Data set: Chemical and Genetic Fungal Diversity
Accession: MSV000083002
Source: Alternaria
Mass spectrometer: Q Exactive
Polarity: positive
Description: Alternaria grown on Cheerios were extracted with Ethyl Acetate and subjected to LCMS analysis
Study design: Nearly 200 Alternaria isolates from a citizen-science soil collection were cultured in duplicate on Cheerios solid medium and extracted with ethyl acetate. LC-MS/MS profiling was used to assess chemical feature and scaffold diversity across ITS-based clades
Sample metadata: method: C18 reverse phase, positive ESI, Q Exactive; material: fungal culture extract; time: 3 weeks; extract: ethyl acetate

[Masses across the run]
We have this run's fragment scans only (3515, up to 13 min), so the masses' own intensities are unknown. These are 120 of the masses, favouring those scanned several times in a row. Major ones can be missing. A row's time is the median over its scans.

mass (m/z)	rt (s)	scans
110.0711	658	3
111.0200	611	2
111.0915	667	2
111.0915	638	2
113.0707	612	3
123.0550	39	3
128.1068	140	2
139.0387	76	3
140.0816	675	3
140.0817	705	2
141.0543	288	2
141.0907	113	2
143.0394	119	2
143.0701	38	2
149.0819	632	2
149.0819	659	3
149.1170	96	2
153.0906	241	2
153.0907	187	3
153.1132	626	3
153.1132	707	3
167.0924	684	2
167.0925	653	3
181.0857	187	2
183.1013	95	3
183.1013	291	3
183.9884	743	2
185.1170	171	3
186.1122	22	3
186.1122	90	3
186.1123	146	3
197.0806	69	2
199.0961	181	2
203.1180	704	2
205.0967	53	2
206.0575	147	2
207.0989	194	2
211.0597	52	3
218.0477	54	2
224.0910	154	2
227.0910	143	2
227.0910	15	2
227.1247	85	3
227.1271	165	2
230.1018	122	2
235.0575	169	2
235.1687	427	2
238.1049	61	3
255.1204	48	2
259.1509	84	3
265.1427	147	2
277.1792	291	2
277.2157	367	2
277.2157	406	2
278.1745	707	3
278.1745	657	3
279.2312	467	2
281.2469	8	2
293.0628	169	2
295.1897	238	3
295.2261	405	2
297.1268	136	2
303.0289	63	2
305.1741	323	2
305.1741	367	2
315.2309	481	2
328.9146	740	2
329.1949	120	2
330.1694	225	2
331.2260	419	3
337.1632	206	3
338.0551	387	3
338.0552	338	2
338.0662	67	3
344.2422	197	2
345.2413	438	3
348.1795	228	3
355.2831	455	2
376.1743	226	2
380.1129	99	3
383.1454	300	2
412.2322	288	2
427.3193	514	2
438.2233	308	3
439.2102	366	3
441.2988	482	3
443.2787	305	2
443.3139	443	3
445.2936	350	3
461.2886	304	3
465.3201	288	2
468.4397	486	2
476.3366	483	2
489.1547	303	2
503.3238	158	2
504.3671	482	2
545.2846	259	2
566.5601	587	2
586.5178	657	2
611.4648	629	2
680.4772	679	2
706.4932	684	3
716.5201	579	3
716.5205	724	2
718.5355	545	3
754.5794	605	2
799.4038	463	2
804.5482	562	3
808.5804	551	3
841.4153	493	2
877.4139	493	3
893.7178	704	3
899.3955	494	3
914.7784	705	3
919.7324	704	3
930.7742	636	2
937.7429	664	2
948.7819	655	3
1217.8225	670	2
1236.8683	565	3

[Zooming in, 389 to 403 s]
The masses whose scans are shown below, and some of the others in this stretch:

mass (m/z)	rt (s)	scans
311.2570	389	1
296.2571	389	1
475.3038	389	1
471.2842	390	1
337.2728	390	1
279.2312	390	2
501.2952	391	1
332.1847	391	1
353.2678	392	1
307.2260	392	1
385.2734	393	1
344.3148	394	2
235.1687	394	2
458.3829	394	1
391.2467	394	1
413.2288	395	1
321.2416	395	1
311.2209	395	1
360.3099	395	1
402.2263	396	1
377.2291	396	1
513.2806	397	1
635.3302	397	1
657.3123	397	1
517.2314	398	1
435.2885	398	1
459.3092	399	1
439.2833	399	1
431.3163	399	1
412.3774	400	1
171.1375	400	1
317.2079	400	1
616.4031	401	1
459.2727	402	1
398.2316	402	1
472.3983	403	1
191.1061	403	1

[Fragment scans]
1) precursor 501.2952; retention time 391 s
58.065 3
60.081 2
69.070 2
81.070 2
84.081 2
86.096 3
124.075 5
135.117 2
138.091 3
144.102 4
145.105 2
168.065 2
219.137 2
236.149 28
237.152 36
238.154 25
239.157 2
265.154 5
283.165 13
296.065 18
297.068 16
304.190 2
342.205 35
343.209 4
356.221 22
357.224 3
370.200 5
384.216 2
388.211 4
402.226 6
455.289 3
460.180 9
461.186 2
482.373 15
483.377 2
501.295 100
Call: Ion formula probably C28H41N2O6+.

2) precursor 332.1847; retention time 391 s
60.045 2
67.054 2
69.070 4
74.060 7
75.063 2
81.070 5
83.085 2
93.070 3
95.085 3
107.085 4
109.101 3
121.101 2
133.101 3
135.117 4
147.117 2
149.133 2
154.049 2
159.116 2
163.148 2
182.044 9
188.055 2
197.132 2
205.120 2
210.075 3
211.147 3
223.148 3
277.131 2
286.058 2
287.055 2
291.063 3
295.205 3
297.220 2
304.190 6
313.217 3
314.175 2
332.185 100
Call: Composition C19H26NO4+; not identified further. (p = 1.00).
Annotated peaks:
  m/z 60.045 C2H6NO+
  m/z 67.054 C5H7+
  m/z 69.070 C5H9+
  m/z 74.060 C3H8NO+
  m/z 81.070 C6H9+
  m/z 83.085 C6H11+
  m/z 93.070 C7H9+
  m/z 95.085 C7H11+
  m/z 107.085 C8H11+
  m/z 109.101 C8H13+
  m/z 121.101 C9H13+
  m/z 133.101 C10H13+
  m/z 135.117 C10H15+
  m/z 147.117 C11H15+
  m/z 149.133 C11H17+
  m/z 154.049 C7H8NO3+
  m/z 159.116 C12H15+
  m/z 163.148 C12H19+
  m/z 182.044 C8H8NO4+
  m/z 197.132 C15H17+
  m/z 210.075 C10H12NO4+
  m/z 211.147 C16H19+
  m/z 223.148 C17H19+
  m/z 277.131 C15H19NO4+•
  m/z 304.190 C18H26NO3+
  m/z 314.175 C19H24NO3+
  m/z 332.185 C19H26NO4+ (precursor)

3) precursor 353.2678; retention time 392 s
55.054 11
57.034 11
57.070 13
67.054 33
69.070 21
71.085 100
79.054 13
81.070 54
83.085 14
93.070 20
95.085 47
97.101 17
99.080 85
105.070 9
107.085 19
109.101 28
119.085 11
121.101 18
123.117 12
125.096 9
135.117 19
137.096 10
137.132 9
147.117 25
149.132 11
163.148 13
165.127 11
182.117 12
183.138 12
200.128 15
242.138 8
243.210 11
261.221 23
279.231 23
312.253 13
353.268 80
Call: Composition C21H37O4+; not identified further. (p = 1.00).
Annotated peaks:
  m/z 55.054 C4H7+
  m/z 57.034 C3H5O+
  m/z 57.070 C4H9+
  m/z 67.054 C5H7+
  m/z 69.070 C5H9+
  m/z 71.085 C5H11+
  m/z 79.054 C6H7+
  m/z 81.070 C6H9+
  m/z 83.085 C6H11+
  m/z 93.070 C7H9+
  m/z 95.085 C7H11+
  m/z 97.101 C7H13+
  m/z 99.080 C6H11O+
  m/z 105.070 C8H9+
  m/z 107.085 C8H11+
  m/z 109.101 C8H13+
  m/z 119.085 C9H11+
  m/z 121.101 C9H13+
  m/z 123.117 C9H15+
  m/z 125.096 C8H13O+
  m/z 135.117 C10H15+
  m/z 137.096 C9H13O+
  m/z 137.132 C10H17+
  m/z 147.117 C11H15+
  m/z 149.132 C11H17+
  m/z 163.148 C12H19+
  m/z 165.127 C11H17O+
  m/z 183.138 C11H19O2+
  m/z 243.210 C18H27+
  m/z 261.221 C18H29O+
  m/z 279.231 C18H31O2+
  m/z 353.268 C21H37O4+ (precursor)

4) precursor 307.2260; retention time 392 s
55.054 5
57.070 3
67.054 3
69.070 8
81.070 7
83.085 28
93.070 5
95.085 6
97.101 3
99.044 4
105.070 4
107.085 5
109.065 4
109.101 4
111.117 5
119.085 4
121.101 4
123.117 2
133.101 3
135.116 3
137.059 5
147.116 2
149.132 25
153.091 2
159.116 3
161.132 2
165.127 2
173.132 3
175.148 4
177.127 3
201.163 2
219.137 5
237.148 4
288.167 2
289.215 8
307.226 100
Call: Composition C19H31O3+; not identified further. (p = 1.00).
Annotated peaks:
  m/z 55.054 C4H7+
  m/z 57.070 C4H9+
  m/z 67.054 C5H7+
  m/z 69.070 C5H9+
  m/z 81.070 C6H9+
  m/z 83.085 C6H11+
  m/z 93.070 C7H9+
  m/z 95.085 C7H11+
  m/z 97.101 C7H13+
  m/z 99.044 C5H7O2+
  m/z 105.070 C8H9+
  m/z 107.085 C8H11+
  m/z 109.065 C7H9O+
  m/z 109.101 C8H13+
  m/z 111.117 C8H15+
  m/z 119.085 C9H11+
  m/z 121.101 C9H13+
  m/z 123.117 C9H15+
  m/z 133.101 C10H13+
  m/z 135.116 C10H15+
  m/z 137.059 C8H9O2+
  m/z 147.116 C11H15+
  m/z 149.132 C11H17+
  m/z 153.091 C9H13O2+
  m/z 159.116 C12H15+
  m/z 161.132 C12H17+
  m/z 165.127 C11H17O+
  m/z 173.132 C13H17+
  m/z 175.148 C13H19+
  m/z 177.127 C12H17O+
  m/z 201.163 C15H21+
  m/z 219.137 C14H19O2+
  m/z 237.148 C14H21O3+
  m/z 289.215 C19H29O2+
  m/z 307.226 C19H31O3+ (precursor)

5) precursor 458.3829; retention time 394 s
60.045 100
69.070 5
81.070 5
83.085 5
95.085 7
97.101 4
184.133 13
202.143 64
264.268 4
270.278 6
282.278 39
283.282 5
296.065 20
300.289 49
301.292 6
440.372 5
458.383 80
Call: Tentatively the lipid Cer 26:0;O5 (C26H53NO6, [M+H-H2O]+). (p = 0.56).
Annotated peaks:
  m/z 60.045 C2H6NO+
  m/z 69.070 C5H9+
  m/z 81.070 C6H9+
  m/z 83.085 C6H11+
  m/z 95.085 C7H11+
  m/z 97.101 C7H13+
  m/z 184.133 C10H18NO2+
  m/z 202.143 C10H20NO3+
  m/z 264.268 C18H34N+
  m/z 270.278 C17H36NO+
  m/z 282.278 C18H36NO+
  m/z 300.289 C18H38NO2+
  m/z 440.372 C26H50NO4+
  m/z 458.383 C26H52NO5+ (precursor)

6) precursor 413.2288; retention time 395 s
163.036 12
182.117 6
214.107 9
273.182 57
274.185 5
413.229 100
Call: Tentatively Tricycloalternarene D, CC(=O)COC(C)CCCC(C)C1=CCC2(C)OC3=C(CC12)C(=O)C(O)CC3 or a related isomer (C23H34O5, [M+Na]+). (p = 0.51).
Ranked candidates for C23H34O5 [M+Na]+:
  Tricycloalternarene D, CC(=O)COC(C)CCCC(C)C1=CCC2(C)OC3=C(CC12)C(=O)C(O)CC3 0.42
  CC(=O)OCC(C)CCCC(C)C1=CCC2(C)OC3=C(CC12)C(=O)C(O)CC3 0.10
  something else 0.48
Annotated peaks:
  m/z 163.036 C7H8NaO3+
  m/z 273.182 C16H26NaO2+
  m/z 413.229 C23H34NaO5+ (precursor)

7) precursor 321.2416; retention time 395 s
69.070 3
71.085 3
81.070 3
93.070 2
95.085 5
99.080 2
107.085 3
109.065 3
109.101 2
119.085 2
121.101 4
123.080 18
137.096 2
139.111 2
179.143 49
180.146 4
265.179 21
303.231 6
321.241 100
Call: Tentatively the lipid FA 20:4;O (C20H32O3, [M+H]+). (p = 0.53).
Annotated peaks:
  m/z 69.070 C5H9+
  m/z 71.085 C5H11+
  m/z 81.070 C6H9+
  m/z 93.070 C7H9+
  m/z 95.085 C7H11+
  m/z 99.080 C6H11O+
  m/z 107.085 C8H11+
  m/z 109.065 C7H9O+
  m/z 109.101 C8H13+
  m/z 119.085 C9H11+
  m/z 121.101 C9H13+
  m/z 123.080 C8H11O+
  m/z 137.096 C9H13O+
  m/z 139.111 C9H15O+
  m/z 179.143 C12H19O+
  m/z 265.179 C16H25O3+
  m/z 303.231 C20H31O2+
  m/z 321.241 C20H33O3+ (precursor)

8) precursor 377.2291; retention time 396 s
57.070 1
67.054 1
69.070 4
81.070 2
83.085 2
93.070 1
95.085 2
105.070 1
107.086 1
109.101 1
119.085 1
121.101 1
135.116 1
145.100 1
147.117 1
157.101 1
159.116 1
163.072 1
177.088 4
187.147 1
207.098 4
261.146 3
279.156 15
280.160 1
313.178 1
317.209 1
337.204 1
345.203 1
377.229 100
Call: C20H34NaO5+; most likely C20H34O5 as [M+Na]+. No structure assigned. (p = 0.88).
Ranked candidates for C20H34O5 [M+Na]+:
  CCC1OC(=O)C(C)=CC(C)C(O)C(C)CCC(=O)C(C)C(O)C1C 0.07
  CCC1OC(=O)C(C)C(O)C(C)C(O)C(C)CCC(=O)C(C)=CC1C 0.06
  something else 0.87
Annotated peaks:
  m/z 57.070 C4H9+
  m/z 67.054 C5H7+
  m/z 69.070 C5H9+
  m/z 81.070 C6H9+
  m/z 83.085 C6H11+
  m/z 93.070 C7H9+
  m/z 95.085 C7H11+
  m/z 105.070 C8H9+
  m/z 107.086 C8H11+
  m/z 109.101 C8H13+
  m/z 119.085 C9H11+
  m/z 121.101 C9H13+
  m/z 135.116 C10H15+
  m/z 145.100 C11H13+
  m/z 147.117 C11H15+
  m/z 157.101 C12H13+
  m/z 159.116 C12H15+
  m/z 163.072 C8H12NaO2+
  m/z 177.088 C9H14NaO2+
  m/z 187.147 C14H19+
  m/z 207.098 C10H16NaO3+
  m/z 261.146 C14H22NaO3+
  m/z 279.156 C14H24NaO4+
  m/z 317.209 C20H29O3+
  m/z 345.203 C19H30NaO4+
  m/z 377.229 C20H34NaO5+ (precursor)

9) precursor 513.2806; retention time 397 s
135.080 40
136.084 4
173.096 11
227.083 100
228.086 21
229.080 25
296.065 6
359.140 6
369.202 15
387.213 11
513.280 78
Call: C28H42NaO7+; most likely C28H42O7 as [M+Na]+. No structure assigned. A better scan would help confirm this. (p = 0.72).
Annotated peaks:
  m/z 135.080 C9H11O+
  m/z 173.096 C12H13O+
  m/z 369.202 C21H30NaO4+
  m/z 387.213 C21H32NaO5+
  m/z 513.280 C28H42NaO7+ (precursor)

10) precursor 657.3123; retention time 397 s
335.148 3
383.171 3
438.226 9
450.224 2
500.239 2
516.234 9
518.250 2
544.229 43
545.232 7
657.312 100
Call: Ion formula probably C36H46N2NaO8+. (p = 0.65).
Annotated peaks:
  m/z 335.148 C18H23O6+
  m/z 383.171 C23H24N2NaO2+
  m/z 438.226 C26H32NO5+
  m/z 450.224 C25H33NNaO5+
  m/z 500.239 C29H35NNaO5+
  m/z 516.234 C29H35NNaO6+
  m/z 518.250 C29H37NNaO6+
  m/z 544.229 C30H35NNaO7+
  m/z 657.312 C36H46N2NaO8+ (precursor)

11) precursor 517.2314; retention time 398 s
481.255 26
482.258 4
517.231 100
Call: C27H39ClNaO6+; most likely C27H39ClO6 as [M+Na]+. No structure assigned. (p = 0.82).
Annotated peaks:
  m/z 481.255 C27H38NaO6+
  m/z 517.231 C27H39ClNaO6+ (precursor)

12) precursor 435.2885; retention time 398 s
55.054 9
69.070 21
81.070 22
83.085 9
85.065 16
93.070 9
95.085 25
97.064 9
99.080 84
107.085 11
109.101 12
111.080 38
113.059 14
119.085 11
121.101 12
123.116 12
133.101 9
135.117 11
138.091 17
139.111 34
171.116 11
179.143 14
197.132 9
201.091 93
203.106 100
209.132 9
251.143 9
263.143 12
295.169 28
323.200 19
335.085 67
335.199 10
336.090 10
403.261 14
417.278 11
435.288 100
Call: Composition C29H39O3+; not identified further. Another ion of the same compound would help confirm this. (p = 0.96).
Annotated peaks:
  m/z 55.054 C4H7+
  m/z 69.070 C5H9+
  m/z 81.070 C6H9+
  m/z 83.085 C6H11+
  m/z 85.065 C5H9O+
  m/z 93.070 C7H9+
  m/z 95.085 C7H11+
  m/z 97.064 C6H9O+
  m/z 99.080 C6H11O+
  m/z 107.085 C8H11+
  m/z 109.101 C8H13+
  m/z 111.080 C7H11O+
  m/z 113.059 C6H9O2+
  m/z 119.085 C9H11+
  m/z 121.101 C9H13+
  m/z 123.116 C9H15+
  m/z 133.101 C10H13+
  m/z 135.117 C10H15+
  m/z 139.111 C9H15O+
  m/z 171.116 C13H15+
  m/z 179.143 C12H19O+
  m/z 197.132 C15H17+
  m/z 201.091 C13H13O2+
  m/z 203.106 C13H15O2+
  m/z 209.132 C16H17+
  m/z 251.143 C18H19O+
  m/z 263.143 C19H19O+
  m/z 295.169 C20H23O2+
  m/z 323.200 C22H27O2+
  m/z 335.199 C23H27O2+
  m/z 403.261 C28H35O2+
  m/z 417.278 C29H37O2+
  m/z 435.288 C29H39O3+ (precursor)

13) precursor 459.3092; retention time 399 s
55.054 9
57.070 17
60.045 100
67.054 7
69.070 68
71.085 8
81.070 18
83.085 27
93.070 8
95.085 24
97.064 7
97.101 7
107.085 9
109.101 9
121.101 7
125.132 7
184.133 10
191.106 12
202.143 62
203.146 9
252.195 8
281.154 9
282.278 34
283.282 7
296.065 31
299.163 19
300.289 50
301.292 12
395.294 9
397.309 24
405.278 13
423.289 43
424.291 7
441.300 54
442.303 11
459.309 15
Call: C28H43O5+; most likely C28H42O5 as [M+H]+. No structure assigned. (p = 0.81).
Ranked candidates for C28H42O5 [M+H]+:
  CC(C)C(C)C=CC(C)C1CCC2(O)C3=CC(=O)C45CC(O)CCC4(C)C3(CCC12C)OO5 (in silico) 0.11
  something else 0.89
Annotated peaks:
  m/z 55.054 C4H7+
  m/z 57.070 C4H9+
  m/z 67.054 C5H7+
  m/z 69.070 C5H9+
  m/z 71.085 C5H11+
  m/z 81.070 C6H9+
  m/z 83.085 C6H11+
  m/z 93.070 C7H9+
  m/z 95.085 C7H11+
  m/z 97.064 C6H9O+
  m/z 97.101 C7H13+
  m/z 107.085 C8H11+
  m/z 109.101 C8H13+
  m/z 121.101 C9H13+
  m/z 125.132 C9H17+
  m/z 191.106 C12H15O2+
  m/z 299.163 C19H23O3+
  m/z 395.294 C27H39O2+
  m/z 397.309 C27H41O2+
  m/z 405.278 C28H37O2+
  m/z 423.289 C28H39O3+
  m/z 441.300 C28H41O4+
  m/z 459.309 C28H43O5+ (precursor)

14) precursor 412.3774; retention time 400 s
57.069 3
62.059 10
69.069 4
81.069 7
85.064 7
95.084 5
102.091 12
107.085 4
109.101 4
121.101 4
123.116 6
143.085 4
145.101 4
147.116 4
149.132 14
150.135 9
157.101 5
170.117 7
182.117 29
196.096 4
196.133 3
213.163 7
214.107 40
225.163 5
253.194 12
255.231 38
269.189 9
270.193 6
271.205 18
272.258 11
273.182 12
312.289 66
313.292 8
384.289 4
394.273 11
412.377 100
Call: Ion formula probably C25H50NO3+. (p = 0.67).
Ranked candidates for C25H49NO3 [M+H]+:
  CCCCCCCCCCCCCC(=O)OCCN1C(C)(C)CC(O)CC1(C)C (in silico) 0.15
  something else 0.85
Annotated peaks:
  m/z 57.069 C4H9+
  m/z 62.059 C2H8NO+
  m/z 69.069 C5H9+
  m/z 81.069 C6H9+
  m/z 102.091 C5H12NO+
  m/z 107.085 C8H11+
  m/z 109.101 C8H13+
  m/z 121.101 C9H13+
  m/z 123.116 C9H15+
  m/z 143.085 C11H11+
  m/z 145.101 C11H13+
  m/z 147.116 C11H15+
  m/z 149.132 C11H17+
  m/z 157.101 C12H13+
  m/z 170.117 C9H16NO2+
  m/z 182.117 C10H16NO2+
  m/z 196.133 C11H18NO2+
  m/z 213.163 C16H21+
  m/z 255.231 C16H31O2+
  m/z 272.258 C16H34NO2+
  m/z 312.289 C19H38NO2+
  m/z 412.377 C25H50NO3+ (precursor)

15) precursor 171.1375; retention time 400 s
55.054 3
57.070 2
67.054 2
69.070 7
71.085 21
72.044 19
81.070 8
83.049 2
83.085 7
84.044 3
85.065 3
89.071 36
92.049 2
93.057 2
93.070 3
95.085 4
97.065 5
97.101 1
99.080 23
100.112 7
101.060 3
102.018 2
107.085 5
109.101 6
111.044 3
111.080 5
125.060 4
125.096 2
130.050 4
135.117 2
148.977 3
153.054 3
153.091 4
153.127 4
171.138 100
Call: C10H19O2+; most likely C10H18O2 as [M+H]+. No structure assigned. (p = 0.97).
Ranked candidates for C10H18O2 [M+H]+:
  3-methylnonane-2,4-dione, CCCCCC(=O)C(C)C(C)=O 0.12
  something else 0.88
Annotated peaks:
  m/z 55.054 C4H7+
  m/z 57.070 C4H9+
  m/z 67.054 C5H7+
  m/z 69.070 C5H9+
  m/z 71.085 C5H11+
  m/z 81.070 C6H9+
  m/z 83.049 C5H7O+
  m/z 83.085 C6H11+
  m/z 85.065 C5H9O+
  m/z 93.070 C7H9+
  m/z 95.085 C7H11+
  m/z 97.065 C6H9O+
  m/z 97.101 C7H13+
  m/z 99.080 C6H11O+
  m/z 101.060 C5H9O2+
  m/z 107.085 C8H11+
  m/z 109.101 C8H13+
  m/z 111.080 C7H11O+
  m/z 125.096 C8H13O+
  m/z 135.117 C10H15+
  m/z 153.127 C10H17O+
  m/z 171.138 C10H19O2+ (precursor)

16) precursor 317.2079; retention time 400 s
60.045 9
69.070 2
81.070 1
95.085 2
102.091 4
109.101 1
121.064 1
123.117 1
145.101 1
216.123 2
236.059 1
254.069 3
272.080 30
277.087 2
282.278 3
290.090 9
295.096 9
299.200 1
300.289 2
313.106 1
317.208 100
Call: Ion formula probably C18H30NaO3+. A better scan would help confirm this.

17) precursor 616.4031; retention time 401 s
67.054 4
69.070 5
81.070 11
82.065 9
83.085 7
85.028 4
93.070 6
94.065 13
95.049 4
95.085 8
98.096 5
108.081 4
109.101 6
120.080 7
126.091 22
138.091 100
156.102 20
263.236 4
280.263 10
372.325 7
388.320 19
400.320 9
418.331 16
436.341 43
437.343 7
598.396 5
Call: C32H58NO10+; most likely C32H57NO10 as [M+H]+. No structure assigned. (p = 0.89).
Annotated peaks:
  m/z 67.054 C5H7+
  m/z 69.070 C5H9+
  m/z 81.070 C6H9+
  m/z 82.065 C5H8N+
  m/z 83.085 C6H11+
  m/z 85.028 C4H5O2+
  m/z 93.070 C7H9+
  m/z 94.065 C6H8N+
  m/z 95.049 C6H7O+
  m/z 95.085 C7H11+
  m/z 98.096 C6H12N+
  m/z 108.081 C7H10N+
  m/z 109.101 C8H13+
  m/z 120.080 C8H10N+
  m/z 126.091 C7H12NO+
  m/z 138.091 C8H12NO+
  m/z 156.102 C8H14NO2+
  m/z 263.236 C18H31O+
  m/z 280.263 C18H34NO+
  m/z 372.325 C25H42NO+
  m/z 388.320 C25H42NO2+
  m/z 418.331 C26H44NO3+
  m/z 436.341 C26H46NO4+
  m/z 598.396 C32H56NO9+

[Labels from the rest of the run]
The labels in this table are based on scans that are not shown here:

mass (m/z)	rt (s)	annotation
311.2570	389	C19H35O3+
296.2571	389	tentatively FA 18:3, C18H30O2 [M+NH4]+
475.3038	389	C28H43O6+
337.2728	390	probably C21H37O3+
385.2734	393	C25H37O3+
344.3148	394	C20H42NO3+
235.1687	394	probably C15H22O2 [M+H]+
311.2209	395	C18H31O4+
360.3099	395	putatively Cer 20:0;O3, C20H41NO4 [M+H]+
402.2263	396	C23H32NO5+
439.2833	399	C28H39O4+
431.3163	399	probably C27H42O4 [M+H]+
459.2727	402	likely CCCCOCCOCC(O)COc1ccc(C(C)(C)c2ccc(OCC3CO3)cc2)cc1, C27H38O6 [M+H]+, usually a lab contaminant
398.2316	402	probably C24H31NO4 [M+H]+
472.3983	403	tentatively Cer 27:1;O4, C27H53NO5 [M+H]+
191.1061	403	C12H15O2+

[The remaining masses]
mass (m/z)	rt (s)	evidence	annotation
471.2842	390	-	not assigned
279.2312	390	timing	probably [M+H]+ of the molecule that gives 296.2571 (tentatively FA 18:3)
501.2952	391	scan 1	tentatively C28H41N2O6+
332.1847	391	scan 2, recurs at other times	C19H26NO4+ (perhaps background, or a peak's tail)
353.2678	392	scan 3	C21H37O4+
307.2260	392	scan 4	C19H31O3+
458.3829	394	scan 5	tentatively Cer 26:0;O5, C26H53NO6 [M+H-H2O]+
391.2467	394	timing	probably [M+H]+ of the molecule that gives 413.2288 (tentatively Tricycloalternarene D or an isomer)
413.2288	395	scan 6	tentatively Tricycloalternarene D or an isomer, C23H34O5 [M+Na]+
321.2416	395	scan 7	tentatively FA 20:4;O, C20H32O3 [M+H]+
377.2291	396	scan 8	probably C20H34O5 [M+Na]+
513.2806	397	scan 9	probably C28H42O7 [M+Na]+
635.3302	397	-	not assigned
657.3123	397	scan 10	tentatively C36H46N2NaO8+
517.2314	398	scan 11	probably C27H39ClO6 [M+Na]+
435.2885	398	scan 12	probably C29H39O3+
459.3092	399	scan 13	probably C28H42O5 [M+H]+
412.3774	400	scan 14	tentatively C25H50NO3+
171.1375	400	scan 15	probably C10H18O2 [M+H]+
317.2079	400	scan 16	tentatively C18H30NaO3+
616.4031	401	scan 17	probably C32H57NO10 [M+H]+

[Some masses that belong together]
- At 389 s, 2 masses probably come from one molecule, tentatively FA 18:3 (C18H30O2): 296.2571 [M+NH4]+ and 279.2312 [M+H]+.
- At 395 s, 2 masses probably come from one molecule, tentatively Tricycloalternarene D or an isomer (C23H34O5): 413.2288 [M+Na]+ and 391.2467 [M+H]+.